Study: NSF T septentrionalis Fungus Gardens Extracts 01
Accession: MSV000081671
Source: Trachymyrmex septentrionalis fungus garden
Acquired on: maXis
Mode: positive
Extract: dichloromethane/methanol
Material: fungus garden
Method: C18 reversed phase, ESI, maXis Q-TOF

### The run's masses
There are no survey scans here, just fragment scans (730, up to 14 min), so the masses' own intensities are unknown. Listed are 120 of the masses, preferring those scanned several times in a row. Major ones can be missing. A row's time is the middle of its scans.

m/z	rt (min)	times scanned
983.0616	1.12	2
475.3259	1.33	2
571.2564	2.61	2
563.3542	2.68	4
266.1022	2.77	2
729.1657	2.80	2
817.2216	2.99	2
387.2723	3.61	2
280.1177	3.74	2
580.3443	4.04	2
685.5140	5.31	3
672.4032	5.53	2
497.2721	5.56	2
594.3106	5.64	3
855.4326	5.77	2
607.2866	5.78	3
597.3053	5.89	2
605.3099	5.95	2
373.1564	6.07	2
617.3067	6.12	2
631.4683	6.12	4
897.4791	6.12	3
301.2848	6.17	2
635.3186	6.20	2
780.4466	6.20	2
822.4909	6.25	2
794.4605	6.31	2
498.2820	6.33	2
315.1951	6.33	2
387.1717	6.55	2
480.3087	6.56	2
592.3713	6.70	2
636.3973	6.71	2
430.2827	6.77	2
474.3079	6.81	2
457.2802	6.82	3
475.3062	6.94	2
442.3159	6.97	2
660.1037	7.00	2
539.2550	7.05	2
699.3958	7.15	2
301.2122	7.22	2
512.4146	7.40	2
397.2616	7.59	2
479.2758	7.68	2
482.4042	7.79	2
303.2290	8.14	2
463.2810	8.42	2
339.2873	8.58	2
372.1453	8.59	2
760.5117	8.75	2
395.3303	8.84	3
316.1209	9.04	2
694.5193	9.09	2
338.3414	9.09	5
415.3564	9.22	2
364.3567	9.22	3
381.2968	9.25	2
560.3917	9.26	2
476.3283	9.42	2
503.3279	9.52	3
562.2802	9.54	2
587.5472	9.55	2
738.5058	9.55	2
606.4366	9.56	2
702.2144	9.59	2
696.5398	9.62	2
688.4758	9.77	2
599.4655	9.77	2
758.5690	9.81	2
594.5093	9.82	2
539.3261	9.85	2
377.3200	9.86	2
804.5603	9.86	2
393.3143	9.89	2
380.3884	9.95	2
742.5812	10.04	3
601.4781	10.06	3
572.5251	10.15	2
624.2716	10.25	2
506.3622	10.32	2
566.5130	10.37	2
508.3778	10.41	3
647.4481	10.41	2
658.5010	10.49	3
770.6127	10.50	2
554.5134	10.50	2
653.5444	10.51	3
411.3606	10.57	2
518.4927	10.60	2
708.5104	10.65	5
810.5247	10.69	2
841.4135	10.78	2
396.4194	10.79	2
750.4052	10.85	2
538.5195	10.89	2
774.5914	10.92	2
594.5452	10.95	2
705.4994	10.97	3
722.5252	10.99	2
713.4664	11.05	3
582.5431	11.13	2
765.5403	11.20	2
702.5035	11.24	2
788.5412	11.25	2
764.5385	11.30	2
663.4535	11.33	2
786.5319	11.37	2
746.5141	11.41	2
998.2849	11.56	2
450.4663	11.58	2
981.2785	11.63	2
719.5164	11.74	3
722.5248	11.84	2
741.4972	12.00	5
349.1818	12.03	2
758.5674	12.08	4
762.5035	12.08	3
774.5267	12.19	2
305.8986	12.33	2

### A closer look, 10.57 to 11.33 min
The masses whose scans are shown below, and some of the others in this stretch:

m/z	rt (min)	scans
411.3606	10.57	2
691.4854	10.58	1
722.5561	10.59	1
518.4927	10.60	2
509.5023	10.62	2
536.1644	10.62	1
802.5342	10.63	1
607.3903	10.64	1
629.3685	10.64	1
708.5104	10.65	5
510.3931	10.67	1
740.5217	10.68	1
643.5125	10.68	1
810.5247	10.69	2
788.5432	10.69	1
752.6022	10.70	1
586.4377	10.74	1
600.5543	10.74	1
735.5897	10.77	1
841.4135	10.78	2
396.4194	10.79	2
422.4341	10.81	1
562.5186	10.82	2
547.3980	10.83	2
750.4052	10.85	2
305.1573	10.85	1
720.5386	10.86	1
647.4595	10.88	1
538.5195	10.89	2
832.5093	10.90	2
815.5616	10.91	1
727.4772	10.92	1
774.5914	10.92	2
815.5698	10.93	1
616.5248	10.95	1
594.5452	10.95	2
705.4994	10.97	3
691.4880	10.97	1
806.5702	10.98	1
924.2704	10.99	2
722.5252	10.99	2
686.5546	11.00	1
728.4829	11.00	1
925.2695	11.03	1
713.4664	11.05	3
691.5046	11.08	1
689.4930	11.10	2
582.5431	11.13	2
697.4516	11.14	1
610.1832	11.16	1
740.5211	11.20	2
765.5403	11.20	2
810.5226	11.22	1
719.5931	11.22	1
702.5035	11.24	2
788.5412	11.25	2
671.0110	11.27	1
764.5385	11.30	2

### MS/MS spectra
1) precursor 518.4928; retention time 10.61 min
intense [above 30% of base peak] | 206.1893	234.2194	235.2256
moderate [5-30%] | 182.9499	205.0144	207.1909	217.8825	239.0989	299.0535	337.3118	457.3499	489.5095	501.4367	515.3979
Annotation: Ion formula probably C34H64NO2+. This scan alone may not settle the call.

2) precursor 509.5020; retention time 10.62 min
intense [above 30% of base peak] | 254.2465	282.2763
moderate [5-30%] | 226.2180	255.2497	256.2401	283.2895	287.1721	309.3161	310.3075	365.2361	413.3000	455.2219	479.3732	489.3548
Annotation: Ion formula probably C32H65N2O2+. This scan alone may not settle the call. Much of the strong signal is not assigned to this ion.

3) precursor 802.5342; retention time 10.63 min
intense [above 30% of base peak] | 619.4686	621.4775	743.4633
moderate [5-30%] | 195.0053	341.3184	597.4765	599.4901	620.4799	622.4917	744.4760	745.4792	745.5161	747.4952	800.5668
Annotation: A weak lead: PC 36:5, C44H78NO8P, [M+Na]+. Confidence 0.58.
Annotated peaks: 622.4917 = C35H70NNaO4P+; 743.4633 = C41H69NaO8P+ (C3H9N lost); 745.4792 = C41H71NaO8P+ (C3H7N lost)

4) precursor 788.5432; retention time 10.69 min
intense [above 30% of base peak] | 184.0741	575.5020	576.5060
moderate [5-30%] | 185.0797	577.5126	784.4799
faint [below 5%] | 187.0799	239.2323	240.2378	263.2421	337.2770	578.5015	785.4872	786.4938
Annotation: C42H79NO10P+; most likely C42H78NO10P as [M+H]+. No structure assigned. Confidence 0.82. Likely class: Glycerophospholipids. This scan alone may not settle the call.
Annotated peaks: 184.0741 = C5H15NO4P+; 575.5020 = C37H67O4+
Ranked candidates for C42H78NO10P [M+H]+: CCCCCC=CCC=CCCCCCCCC(=O)OC(COC(=O)CCCCCCCCCCCCCCC)COP(=O)(O)OCCNC(C)C(=O)O: 0.23; none of these: 0.77

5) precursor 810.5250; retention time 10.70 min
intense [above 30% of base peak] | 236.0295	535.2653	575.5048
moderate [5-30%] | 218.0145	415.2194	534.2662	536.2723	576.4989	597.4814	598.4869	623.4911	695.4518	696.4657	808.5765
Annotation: Appears at about the same time as scan 4, and the two masses fit one molecule, C42H78NO10P, as [M+H]+ there and [M+Na]+ here. Likely the lipid PS 36:2 (C42H78NO10P, [M+Na]+). Confidence 0.79.
Annotated peaks: 236.0295 = C5H12NNaO6P+; 536.2723 = C26H44NNaO7P+; 575.5048 = C37H67O4+; 576.4989 = C36H66NO4+

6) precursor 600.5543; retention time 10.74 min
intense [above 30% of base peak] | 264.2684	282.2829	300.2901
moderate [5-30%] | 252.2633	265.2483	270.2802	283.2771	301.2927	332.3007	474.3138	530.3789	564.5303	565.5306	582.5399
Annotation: Composition C36H74NO5+; not identified further. This scan alone may not settle the call. Much of the strong signal is not assigned to this ion.

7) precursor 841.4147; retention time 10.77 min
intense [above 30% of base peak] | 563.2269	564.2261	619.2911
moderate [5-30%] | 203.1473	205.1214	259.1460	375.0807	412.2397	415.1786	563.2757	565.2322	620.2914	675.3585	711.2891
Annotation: [M+H]+ of C49H60O12; best candidate, uncertain: CC(C)(C)c1cc(CCC(=O)OCC(COC(=O)CCc2ccc(O)cc2)(COC(=O)CCc2ccc(O)cc2)COC(=O)CCc2ccc(O)cc2)cc(C(C)(C)C)c1O. Confidence 0.59. Likely class: Carboxylic acids and derivatives. This scan alone may not settle the call.
Annotated peaks: 205.1214 = C13H17O2+; 412.2397 = C29H32O2+•; 415.1786 = C16H31O12+; 563.2269 = C32H35O9+; 619.2911 = C36H43O9+
Ranked candidates for C49H60O12 [M+H]+: CC(C)(C)c1cc(CCC(=O)OCC(COC(=O)CCc2ccc(O)cc2)(COC(=O)CCc2ccc(O)cc2)COC(=O)CCc2ccc(O)cc2)cc(C(C)(C)C)c1O: 0.59; none of these: 0.41

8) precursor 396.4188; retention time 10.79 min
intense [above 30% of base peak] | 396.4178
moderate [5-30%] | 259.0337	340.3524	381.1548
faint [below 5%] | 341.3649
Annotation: Ion formula probably C26H54NO+.

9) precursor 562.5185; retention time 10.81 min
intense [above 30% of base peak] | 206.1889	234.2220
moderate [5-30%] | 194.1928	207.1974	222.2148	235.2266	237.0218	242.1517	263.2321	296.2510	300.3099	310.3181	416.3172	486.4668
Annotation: Likely the lipid Cer 36:3;O2 (C36H67NO3, [M+H]+). Confidence 0.79.
Annotated peaks: 234.2220 = C16H28N+; 486.4668 = C33H60NO+ (C3H8O2 lost)

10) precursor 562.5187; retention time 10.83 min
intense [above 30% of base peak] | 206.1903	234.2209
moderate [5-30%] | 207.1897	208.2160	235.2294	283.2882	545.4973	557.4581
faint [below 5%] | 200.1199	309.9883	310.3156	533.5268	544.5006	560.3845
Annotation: A weak lead: Cer 36:3;O2, C36H67NO3, [M+H]+. Confidence 0.58.
Annotated peaks: 206.1903 = C14H24N+; 234.2209 = C16H28N+

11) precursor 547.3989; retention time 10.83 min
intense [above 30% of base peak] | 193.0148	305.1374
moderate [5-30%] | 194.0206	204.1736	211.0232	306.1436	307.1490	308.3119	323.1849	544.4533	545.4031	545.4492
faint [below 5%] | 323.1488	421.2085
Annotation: Composition C33H55O6+; not identified further. This scan alone may not settle the call.

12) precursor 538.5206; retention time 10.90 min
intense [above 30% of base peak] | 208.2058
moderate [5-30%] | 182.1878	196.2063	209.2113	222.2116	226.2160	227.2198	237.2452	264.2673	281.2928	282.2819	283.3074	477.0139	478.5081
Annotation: Ion formula probably C34H68NO3+. Confidence 0.59. Likely class: Sphingolipids.
Annotated peaks: 196.2063 = C13H26N+; 208.2058 = C14H26N+; 226.2160 = C14H28NO+; 264.2673 = C18H34N+

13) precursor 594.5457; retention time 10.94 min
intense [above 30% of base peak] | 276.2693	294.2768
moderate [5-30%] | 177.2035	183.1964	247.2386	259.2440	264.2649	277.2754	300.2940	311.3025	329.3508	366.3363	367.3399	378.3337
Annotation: Composition C37H72NO4+; not identified further. Confidence 0.94.
Annotated peaks: 276.2693 = C19H34N+; 366.3363 = C23H44NO2+

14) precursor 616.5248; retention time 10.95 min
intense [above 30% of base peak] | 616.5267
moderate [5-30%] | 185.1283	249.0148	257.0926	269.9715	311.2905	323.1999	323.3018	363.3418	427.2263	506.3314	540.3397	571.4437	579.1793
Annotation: Composition C37H71NNaO4+; not identified further. This ion alone may not settle the call.

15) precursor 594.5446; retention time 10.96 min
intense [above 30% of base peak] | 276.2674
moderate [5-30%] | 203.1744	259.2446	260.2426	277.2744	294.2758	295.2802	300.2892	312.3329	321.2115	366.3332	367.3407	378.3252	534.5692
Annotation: Composition C37H72NO4+; not identified further. Confidence 0.98.
Annotated peaks: 276.2674 = C19H34N+; 300.2892 = C18H38NO2+

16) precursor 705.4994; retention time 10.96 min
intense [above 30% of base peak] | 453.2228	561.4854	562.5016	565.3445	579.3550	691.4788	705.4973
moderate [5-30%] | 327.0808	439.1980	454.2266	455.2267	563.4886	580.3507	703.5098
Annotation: Ion formula probably C45H70O4P+. This scan alone may not settle the call.

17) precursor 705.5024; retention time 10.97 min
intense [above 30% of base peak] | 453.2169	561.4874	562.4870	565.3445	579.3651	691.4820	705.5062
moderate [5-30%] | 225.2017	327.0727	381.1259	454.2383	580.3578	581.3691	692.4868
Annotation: Ion formula probably C45H70O4P+. This scan alone may not settle the call.

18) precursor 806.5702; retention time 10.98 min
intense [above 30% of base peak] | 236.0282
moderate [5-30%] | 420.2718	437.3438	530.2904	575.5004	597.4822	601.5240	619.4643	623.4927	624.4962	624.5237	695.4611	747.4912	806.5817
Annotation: Ion formula probably C46H81NO8P+. This scan alone may not settle the call.

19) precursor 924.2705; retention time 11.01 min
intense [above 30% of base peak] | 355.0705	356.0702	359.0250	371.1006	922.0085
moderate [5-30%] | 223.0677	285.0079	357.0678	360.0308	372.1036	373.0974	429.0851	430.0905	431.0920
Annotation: Reads as siloxane background ion. Confidence 0.95.

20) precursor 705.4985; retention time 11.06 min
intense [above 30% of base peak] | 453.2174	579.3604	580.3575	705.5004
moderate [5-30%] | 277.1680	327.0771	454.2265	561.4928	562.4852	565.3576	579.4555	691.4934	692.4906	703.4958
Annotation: Ion formula probably C45H70O4P+. This scan alone may not settle the call. Confidence 0.77.
Annotated peaks: 327.0771 = C18H16O4P+; 453.2174 = C27H34O4P+; 454.2265 = C27H35O4P+•; 579.3604 = C36H52O4P+; 692.4906 = C44H69O4P+•
Ranked candidates for C45H69O4P [M+H]+: tris(2-nonylphenyl) phosphate, CCCCCCCCCc1ccccc1OP(=O)(Oc1ccccc1CCCCCCCCC)Oc1ccccc1CCCCCCCCC: 0.15; tris(4-nonylphenyl) phosphate, CCCCCCCCCc1ccc(OP(=O)(Oc2ccc(CCCCCCCCC)cc2)Oc2ccc(CCCCCCCCC)cc2)cc1: 0.04; none of these: 0.81

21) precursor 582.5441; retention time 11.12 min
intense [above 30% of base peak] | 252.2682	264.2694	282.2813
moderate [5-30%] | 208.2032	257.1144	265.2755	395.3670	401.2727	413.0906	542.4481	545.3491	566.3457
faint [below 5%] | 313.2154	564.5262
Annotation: A weak lead: Cer 36:1;O3, C36H71NO4, [M+H]+. This scan alone may not settle the call. Confidence 0.69.
Annotated peaks: 252.2682 = C17H34N+; 264.2694 = C18H34N+

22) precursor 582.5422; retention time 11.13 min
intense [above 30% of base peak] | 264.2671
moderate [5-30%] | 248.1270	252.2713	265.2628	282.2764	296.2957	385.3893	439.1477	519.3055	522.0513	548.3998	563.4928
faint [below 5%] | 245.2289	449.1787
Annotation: A weak lead: Cer 36:1;O3, C36H71NO4, [M+H]+. This scan alone may not settle the call. Confidence 0.68.
Annotated peaks: 264.2671 = C18H34N+; 296.2957 = C19H38NO+

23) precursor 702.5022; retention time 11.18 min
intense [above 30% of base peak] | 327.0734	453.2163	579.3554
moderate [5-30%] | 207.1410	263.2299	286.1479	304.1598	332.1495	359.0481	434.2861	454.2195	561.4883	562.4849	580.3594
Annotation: Ion formula probably C38H73NO8P+. This scan alone may not settle the call. Much of the strong signal is not assigned to this ion.

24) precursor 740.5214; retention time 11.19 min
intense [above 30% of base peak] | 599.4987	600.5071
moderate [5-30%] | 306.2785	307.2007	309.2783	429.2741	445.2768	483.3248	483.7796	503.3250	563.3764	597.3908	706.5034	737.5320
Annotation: [M+H]+ of PE 36:4, C41H74NO8P (rule-based lipid annotation).
Annotated peaks: 306.2785 = C20H36NO+; 309.2783 = C20H37O2+; 429.2741 = C23H42O5P+; 483.3248 = C27H48O5P+; 597.3908 = C33H58O7P+

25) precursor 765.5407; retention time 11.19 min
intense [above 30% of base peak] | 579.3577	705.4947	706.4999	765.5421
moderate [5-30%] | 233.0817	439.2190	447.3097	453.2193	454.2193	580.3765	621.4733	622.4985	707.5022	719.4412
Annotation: Ion formula probably C42H79NaO8P+. This ion alone may not settle the call. Much of the strong signal is not assigned to this ion.

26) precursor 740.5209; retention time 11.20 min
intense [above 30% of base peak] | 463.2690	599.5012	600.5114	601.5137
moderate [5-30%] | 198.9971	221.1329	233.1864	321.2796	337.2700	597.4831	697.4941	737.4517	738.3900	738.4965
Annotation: PE 36:4, C41H74NO8P, [M+H]+; phosphatidylethanolamine by its class-specific fragments.
Annotated peaks: 221.1329 = C17H17+; 321.2796 = C21H37O2+; 597.4831 = C32H70O7P+; 599.5012 = C39H67O4+; 600.5114 = C35H71NO4P+

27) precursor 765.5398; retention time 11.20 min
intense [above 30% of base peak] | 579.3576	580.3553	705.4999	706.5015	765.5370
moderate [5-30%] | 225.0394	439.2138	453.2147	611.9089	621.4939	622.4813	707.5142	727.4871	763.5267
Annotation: Ion formula probably C42H79NaO8P+. This ion alone may not settle the call. Much of the strong signal is not assigned to this ion.

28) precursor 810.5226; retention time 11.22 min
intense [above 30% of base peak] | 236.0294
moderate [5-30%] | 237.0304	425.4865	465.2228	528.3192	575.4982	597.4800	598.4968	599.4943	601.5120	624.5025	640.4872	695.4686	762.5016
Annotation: C42H78NNaO10P+; most likely C42H78NO10P as [M+Na]+. No structure assigned. This scan alone may not settle the call. Confidence 0.80.
Annotated peaks: 236.0294 = C5H12NNaO6P+; 575.4982 = C35H68NaO4+; 762.5016 = C41H74NNaO8P+ (CH4O2 lost)

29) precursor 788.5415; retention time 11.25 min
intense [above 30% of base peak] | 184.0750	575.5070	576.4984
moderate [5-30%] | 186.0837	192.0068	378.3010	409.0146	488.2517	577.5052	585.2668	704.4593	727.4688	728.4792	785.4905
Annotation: Comes out with scan 28, and the two masses fit one molecule, C42H78NO10P, as [M+Na]+ there and [M+H]+ here. The ion is then C42H79NO10P+.
Annotated peaks: 184.0750 = C12H10NO+; 378.3010 = C23H40NO3+; 488.2517 = C24H41O8P+•; 575.5070 = C40H65NO+•; 576.4984 = C36H66NO4+; 577.5052 = C33H69O7+; 704.4593 = C37H69O10P+•

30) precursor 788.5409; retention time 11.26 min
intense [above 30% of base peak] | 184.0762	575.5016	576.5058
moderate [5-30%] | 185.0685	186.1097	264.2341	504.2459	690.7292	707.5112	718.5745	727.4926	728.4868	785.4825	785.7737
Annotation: Comes out with scan 28, and the two masses fit one molecule, C42H78NO10P, as [M+Na]+ there and [M+H]+ here. That would make the ion C42H79NO10P+.
Annotated peaks: 184.0762 = C12H10NO+; 575.5016 = C37H67O4+; 727.4926 = C40H72O9P+ (C2H7NO lost); 728.4868 = C39H71NO9P+ (C3H8O lost)

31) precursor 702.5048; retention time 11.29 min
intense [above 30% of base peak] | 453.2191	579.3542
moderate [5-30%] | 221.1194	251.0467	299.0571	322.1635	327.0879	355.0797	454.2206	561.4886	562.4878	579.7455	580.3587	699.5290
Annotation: Ion formula probably C38H73NO8P+. Much of the strong signal is not assigned to this ion.

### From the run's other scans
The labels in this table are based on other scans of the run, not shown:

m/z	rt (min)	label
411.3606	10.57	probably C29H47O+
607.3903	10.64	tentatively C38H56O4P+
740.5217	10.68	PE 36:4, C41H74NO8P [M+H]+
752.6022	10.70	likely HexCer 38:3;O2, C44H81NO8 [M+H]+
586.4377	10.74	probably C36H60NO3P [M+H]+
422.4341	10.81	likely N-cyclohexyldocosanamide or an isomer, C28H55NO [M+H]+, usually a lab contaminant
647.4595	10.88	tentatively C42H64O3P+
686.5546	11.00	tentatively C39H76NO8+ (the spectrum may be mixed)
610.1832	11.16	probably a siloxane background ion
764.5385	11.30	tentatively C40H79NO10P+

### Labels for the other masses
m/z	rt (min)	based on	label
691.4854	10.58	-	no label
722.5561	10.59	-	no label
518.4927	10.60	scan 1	tentatively C34H64NO2+
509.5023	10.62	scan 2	tentatively C32H65N2O2+ (the spectrum may be mixed)
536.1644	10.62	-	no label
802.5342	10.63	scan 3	tentatively PC 36:5, C44H78NO8P [M+Na]+
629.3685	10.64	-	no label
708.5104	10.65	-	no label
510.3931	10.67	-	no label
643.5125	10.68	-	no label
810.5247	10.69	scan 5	likely PS 36:2, C42H78NO10P [M+Na]+
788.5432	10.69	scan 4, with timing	probably [M+H]+ of the molecule that gives 810.5247 (likely PS 36:2)
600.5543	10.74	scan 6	probably C36H74NO5+ (the spectrum may be mixed)
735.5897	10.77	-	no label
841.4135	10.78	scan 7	tentatively CC(C)(C)c1cc(CCC(=O)OCC(COC(=O)CCc2ccc(O)cc2)(COC(=O)CCc2ccc(O)cc2)COC(=O)CCc2ccc(O)cc2)cc(C(C)(C)C)c1O, C49H60O12 [M+H]+, usually a lab contaminant
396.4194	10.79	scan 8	tentatively C26H54NO+
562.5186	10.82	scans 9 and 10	likely Cer 36:3;O2, C36H67NO3 [M+H]+
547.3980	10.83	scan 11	probably C33H55O6+
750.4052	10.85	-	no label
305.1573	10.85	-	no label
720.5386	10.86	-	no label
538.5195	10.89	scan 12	tentatively C34H68NO3+
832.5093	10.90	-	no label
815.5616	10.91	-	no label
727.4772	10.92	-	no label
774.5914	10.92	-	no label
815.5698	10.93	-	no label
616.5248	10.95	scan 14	probably C37H71NNaO4+
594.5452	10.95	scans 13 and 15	C37H72NO4+
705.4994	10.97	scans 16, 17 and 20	tentatively C45H70O4P+
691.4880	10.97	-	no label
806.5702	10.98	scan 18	tentatively C46H81NO8P+
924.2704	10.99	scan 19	probably a siloxane background ion
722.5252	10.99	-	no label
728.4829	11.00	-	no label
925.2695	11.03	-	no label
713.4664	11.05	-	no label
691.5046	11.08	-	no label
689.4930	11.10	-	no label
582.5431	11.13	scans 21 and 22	tentatively Cer 36:1;O3, C36H71NO4 [M+H]+
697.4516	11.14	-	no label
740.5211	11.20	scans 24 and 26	PE 36:4, C41H74NO8P [M+H]+
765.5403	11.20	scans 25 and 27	tentatively C42H79NaO8P+ (the spectrum may be mixed)
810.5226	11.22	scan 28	probably C42H78NO10P [M+Na]+
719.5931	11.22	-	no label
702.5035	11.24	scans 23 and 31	tentatively C38H73NO8P+ (the spectrum may be mixed)
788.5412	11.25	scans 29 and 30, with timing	probably [M+H]+ of the molecule that gives 810.5226 (C42H78NO10P)
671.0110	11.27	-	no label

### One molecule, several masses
- At 10.69 min, 2 masses probably come from one molecule, likely PS 36:2 (C42H78NO10P): 810.5247 [M+Na]+ and 788.5432 [M+H]+.
- At 11.22 min, 2 masses probably come from one molecule, C42H78NO10P: 810.5226 [M+Na]+ and 788.5412 [M+H]+.